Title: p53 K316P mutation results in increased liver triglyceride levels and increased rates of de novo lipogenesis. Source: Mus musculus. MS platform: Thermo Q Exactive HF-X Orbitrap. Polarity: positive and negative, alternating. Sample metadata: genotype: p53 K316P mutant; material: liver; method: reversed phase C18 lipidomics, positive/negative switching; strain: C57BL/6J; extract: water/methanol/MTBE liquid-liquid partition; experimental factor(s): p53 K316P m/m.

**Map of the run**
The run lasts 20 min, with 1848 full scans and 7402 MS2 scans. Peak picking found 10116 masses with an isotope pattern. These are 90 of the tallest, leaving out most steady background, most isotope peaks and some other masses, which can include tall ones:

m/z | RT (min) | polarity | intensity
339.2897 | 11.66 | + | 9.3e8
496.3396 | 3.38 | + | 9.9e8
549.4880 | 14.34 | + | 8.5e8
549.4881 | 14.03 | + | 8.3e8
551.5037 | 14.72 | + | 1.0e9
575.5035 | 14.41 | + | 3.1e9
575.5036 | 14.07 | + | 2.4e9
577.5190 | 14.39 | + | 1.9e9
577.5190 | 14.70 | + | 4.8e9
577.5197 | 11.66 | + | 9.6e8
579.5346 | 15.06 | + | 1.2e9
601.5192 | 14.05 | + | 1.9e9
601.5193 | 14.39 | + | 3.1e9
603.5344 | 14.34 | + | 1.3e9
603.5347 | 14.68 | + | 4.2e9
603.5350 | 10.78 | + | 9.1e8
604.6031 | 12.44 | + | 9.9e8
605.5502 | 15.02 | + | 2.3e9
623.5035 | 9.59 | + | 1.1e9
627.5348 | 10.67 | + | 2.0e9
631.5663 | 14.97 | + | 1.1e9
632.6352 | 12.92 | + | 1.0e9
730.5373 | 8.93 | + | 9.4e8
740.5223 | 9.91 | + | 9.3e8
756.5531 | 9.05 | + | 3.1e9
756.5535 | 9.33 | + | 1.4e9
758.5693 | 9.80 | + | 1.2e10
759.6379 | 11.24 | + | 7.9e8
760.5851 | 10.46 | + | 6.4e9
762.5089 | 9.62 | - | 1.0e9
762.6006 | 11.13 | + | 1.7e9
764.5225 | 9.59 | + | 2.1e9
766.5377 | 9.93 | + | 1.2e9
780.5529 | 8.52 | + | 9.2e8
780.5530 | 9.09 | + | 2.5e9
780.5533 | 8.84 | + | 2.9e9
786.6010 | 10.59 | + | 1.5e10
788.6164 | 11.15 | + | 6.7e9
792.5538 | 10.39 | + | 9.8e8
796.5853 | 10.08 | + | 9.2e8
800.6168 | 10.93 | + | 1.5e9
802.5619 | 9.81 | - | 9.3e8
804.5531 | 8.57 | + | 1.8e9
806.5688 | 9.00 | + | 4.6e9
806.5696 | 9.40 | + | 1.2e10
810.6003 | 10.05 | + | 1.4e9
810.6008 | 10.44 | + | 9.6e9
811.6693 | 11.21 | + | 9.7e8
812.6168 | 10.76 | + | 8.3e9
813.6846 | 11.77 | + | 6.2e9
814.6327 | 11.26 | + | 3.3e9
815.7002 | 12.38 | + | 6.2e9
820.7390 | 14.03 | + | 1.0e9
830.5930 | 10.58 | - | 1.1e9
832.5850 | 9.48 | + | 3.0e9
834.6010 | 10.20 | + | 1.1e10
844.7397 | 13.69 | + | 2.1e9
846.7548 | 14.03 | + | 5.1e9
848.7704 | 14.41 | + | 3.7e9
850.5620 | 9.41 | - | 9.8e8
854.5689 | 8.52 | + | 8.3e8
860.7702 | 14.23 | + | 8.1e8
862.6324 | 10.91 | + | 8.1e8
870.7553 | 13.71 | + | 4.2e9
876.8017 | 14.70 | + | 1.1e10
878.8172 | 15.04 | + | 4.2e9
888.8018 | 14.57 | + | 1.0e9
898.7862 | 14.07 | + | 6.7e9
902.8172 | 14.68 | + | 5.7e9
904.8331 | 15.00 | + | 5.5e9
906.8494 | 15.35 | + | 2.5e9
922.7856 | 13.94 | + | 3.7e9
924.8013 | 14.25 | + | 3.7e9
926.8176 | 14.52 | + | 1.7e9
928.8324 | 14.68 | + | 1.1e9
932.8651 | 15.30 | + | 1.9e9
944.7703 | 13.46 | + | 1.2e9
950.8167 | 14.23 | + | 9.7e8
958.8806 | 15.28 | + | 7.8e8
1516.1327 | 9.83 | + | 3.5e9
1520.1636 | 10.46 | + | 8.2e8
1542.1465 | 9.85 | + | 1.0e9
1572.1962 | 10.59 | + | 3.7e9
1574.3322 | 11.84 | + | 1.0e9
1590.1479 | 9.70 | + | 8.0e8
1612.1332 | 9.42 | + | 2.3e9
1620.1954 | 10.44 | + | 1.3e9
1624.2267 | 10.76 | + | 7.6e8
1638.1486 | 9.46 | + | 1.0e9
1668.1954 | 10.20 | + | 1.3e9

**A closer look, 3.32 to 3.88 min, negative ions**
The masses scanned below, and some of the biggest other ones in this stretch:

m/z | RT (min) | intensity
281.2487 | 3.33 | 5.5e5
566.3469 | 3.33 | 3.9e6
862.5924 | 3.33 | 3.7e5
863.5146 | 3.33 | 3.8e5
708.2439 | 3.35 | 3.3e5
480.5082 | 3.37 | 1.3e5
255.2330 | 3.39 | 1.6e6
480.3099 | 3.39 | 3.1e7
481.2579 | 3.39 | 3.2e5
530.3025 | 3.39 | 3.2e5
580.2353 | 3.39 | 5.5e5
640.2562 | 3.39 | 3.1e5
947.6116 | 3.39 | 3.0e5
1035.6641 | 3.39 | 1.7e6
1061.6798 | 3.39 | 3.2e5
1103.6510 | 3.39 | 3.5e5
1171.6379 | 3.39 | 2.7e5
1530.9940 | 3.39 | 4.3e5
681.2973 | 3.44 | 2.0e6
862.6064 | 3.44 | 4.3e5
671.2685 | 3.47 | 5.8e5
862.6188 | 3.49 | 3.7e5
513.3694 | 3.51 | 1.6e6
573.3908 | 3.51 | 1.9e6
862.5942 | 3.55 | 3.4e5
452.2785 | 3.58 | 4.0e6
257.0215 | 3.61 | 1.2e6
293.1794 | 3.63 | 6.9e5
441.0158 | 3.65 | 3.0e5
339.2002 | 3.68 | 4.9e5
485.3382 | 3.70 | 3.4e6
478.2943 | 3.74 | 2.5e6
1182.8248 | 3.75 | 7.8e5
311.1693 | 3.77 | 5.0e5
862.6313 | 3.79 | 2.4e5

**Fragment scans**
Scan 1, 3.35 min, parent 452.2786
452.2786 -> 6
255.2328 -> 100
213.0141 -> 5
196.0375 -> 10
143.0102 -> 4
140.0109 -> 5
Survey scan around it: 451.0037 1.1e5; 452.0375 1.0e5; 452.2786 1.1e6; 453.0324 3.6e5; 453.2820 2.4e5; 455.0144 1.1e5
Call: Lipid: LPE 16:0 (C21H44NO7P, [M-H]-).

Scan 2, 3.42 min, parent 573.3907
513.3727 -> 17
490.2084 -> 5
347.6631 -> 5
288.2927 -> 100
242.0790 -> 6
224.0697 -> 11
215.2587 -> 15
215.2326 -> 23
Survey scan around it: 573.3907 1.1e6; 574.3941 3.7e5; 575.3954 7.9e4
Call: Precursor loses C2H4O2 to 513.3727. Ranked ion formulas (unconfirmed): C33H53N2O6- 0.24.

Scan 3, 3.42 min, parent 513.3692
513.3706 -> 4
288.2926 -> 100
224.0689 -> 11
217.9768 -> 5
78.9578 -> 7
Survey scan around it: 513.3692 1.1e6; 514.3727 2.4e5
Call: Ranked ion formulas (unconfirmed): C23H53N4O6S- 0.49.

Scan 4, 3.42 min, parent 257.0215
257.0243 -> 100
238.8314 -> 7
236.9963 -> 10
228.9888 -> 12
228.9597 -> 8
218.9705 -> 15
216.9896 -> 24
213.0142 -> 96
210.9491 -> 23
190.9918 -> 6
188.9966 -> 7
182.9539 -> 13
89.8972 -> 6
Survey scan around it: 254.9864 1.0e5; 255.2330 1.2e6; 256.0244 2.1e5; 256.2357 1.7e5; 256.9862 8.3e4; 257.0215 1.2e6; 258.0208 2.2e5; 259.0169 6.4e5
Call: Reads as nickel adduct ion (NiC6H16N2O3Cl-). Estimated probability 0.73.

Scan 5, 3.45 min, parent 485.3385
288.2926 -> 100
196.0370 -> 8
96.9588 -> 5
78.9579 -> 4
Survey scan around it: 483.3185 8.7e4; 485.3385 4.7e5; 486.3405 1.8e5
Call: Ranked ion formulas (unconfirmed): C29H45N2O4- 0.41.

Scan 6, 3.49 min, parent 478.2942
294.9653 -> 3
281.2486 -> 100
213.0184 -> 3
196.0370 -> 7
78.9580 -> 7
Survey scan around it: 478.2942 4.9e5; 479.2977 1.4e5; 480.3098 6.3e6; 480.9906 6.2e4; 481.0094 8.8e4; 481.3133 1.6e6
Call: A weak lead: LPE 18:1, C23H46NO7P, [M-H]-. Estimated probability 0.56.
Peak formulas, by exact mass: 281.2486 C18H33O2-

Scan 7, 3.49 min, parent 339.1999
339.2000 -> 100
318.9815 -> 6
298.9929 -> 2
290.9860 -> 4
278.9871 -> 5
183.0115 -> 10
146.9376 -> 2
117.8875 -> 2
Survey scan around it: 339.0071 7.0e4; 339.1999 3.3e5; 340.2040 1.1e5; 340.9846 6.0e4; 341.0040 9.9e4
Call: Likely formula C19H32O3S ([M-H]-, ion C19H31O3S-).

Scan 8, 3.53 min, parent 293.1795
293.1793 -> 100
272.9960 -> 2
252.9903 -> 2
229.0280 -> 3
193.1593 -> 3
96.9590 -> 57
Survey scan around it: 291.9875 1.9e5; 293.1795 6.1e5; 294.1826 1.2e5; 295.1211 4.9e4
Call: Likely formula C14H30O4S ([M-H]-, ion C14H29O4S-).

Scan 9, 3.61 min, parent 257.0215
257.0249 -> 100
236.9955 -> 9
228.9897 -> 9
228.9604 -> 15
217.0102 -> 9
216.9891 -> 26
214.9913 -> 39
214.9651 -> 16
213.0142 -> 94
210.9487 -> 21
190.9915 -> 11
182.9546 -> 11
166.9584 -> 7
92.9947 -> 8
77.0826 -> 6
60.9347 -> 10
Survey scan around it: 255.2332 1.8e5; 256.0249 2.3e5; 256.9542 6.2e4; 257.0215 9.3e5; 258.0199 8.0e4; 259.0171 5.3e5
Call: Reads as nickel adduct ion (NiC6H16N2O3Cl-). Estimated probability 0.73.

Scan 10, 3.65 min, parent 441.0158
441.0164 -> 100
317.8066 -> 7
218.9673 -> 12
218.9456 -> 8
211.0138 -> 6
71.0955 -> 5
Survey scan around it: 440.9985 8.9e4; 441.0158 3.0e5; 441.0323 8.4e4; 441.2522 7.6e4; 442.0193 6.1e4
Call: Likely inorganic or metal-containing ion. Estimated probability 0.65.

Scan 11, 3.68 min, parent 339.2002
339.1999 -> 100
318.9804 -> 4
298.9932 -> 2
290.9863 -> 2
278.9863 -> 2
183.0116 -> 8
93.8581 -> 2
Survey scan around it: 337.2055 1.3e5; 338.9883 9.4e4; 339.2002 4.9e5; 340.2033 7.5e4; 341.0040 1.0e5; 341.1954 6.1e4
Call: Likely formula C19H32O3S ([M-H]-, ion C19H31O3S-).

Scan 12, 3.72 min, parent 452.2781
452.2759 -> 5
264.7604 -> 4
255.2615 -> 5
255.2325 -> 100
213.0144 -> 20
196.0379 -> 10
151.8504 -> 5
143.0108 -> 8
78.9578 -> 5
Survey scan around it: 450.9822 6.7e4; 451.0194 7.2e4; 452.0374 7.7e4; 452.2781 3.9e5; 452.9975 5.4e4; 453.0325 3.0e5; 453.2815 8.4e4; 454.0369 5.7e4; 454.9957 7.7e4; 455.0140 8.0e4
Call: Fragments are those of a lysophosphatidylethanolamine. Mass fits LPE 16:0, C21H44NO7P, as [M-H]-. The spectrum gives chain length, not branching or attachment site.
Peak formulas, by exact mass: 196.0379 C5H11NO5P- | 452.2759 C21H43NO7P- (precursor)

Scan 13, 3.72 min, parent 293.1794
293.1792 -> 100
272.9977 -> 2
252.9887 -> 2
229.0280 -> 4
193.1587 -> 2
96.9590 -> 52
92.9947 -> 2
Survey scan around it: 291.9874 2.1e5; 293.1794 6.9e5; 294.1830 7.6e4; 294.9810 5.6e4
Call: Likely formula C14H30O4S ([M-H]-, ion C14H29O4S-).

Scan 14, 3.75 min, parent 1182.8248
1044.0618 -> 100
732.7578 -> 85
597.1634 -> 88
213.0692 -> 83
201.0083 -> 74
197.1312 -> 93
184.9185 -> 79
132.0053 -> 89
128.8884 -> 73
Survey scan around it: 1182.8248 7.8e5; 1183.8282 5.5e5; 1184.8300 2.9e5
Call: Ion formula probably C62H108N11O11-. This ion alone may not settle the call.

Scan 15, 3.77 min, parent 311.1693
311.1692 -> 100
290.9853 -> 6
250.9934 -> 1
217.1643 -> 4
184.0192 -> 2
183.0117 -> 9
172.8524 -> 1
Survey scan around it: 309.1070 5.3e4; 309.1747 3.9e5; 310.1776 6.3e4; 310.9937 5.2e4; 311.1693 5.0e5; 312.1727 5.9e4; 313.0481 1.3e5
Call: Likely formula C17H28O3S ([M-H]-, ion C17H27O3S-).

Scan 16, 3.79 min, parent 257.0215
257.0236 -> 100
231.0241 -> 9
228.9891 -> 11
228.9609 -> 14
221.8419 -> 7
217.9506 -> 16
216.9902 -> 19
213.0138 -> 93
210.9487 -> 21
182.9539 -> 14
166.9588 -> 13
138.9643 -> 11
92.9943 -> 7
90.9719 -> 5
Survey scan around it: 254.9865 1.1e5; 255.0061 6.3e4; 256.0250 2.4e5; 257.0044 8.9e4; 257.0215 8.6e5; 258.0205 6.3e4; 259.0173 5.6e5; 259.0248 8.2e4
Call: Reads as nickel adduct ion (NiC6H16N2O3Cl-). Estimated probability 0.73.

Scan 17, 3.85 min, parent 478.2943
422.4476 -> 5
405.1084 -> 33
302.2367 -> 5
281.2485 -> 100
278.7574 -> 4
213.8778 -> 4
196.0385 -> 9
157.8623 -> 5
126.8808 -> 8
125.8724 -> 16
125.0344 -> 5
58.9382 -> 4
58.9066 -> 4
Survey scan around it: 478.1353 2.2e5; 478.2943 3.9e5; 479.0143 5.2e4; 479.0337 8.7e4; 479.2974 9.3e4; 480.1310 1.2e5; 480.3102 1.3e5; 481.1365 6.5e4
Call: lysophosphatidylethanolamine; LPE 18:1; C23H46NO7P; [M-H]-.
Peak formulas, by exact mass: 196.0385 C5H11NO5P- | 281.2485 C18H33O2-

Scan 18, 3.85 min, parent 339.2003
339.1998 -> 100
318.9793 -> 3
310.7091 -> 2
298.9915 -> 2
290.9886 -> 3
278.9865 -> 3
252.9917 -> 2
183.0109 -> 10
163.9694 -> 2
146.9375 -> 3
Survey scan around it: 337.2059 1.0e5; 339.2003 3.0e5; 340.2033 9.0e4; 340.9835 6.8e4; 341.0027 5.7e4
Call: Likely formula C19H32O3S ([M-H]-, ion C19H31O3S-).

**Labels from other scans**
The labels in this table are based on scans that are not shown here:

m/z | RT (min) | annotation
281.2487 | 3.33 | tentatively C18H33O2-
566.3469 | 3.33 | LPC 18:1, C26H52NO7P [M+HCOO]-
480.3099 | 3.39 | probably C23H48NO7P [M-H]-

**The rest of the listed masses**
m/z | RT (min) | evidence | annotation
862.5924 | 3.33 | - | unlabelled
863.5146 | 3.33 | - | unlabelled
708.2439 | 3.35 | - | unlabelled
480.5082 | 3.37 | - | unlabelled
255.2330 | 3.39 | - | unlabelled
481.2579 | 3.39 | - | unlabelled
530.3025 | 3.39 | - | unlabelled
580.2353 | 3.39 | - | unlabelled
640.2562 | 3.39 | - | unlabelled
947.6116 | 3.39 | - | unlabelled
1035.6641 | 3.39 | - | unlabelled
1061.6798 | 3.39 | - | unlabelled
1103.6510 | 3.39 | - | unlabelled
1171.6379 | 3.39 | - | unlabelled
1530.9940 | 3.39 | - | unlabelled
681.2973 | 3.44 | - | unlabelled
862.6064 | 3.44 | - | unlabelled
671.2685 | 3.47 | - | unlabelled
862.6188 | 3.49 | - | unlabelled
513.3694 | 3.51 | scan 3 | unlabelled
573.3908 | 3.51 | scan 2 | unlabelled
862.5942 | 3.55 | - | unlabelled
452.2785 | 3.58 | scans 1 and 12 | LPE 16:0, C21H44NO7P [M-H]-
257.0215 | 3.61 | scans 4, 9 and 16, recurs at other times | probably a nickel adduct ion (perhaps background, or a peak's tail)
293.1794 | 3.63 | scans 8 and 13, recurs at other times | probably C14H30O4S [M-H]- (perhaps background, or a peak's tail)
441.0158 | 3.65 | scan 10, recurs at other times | probably an inorganic or metal-containing ion (perhaps background, or a peak's tail)
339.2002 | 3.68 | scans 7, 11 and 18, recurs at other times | probably C19H32O3S [M-H]- (perhaps background, or a peak's tail)
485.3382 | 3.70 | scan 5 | unlabelled
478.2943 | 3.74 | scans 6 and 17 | LPE 18:1, C23H46NO7P [M-H]-
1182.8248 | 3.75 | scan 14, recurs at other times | tentatively C62H108N11O11- (perhaps background, or a peak's tail)
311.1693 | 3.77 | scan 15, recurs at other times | probably C17H28O3S [M-H]- (perhaps background, or a peak's tail)
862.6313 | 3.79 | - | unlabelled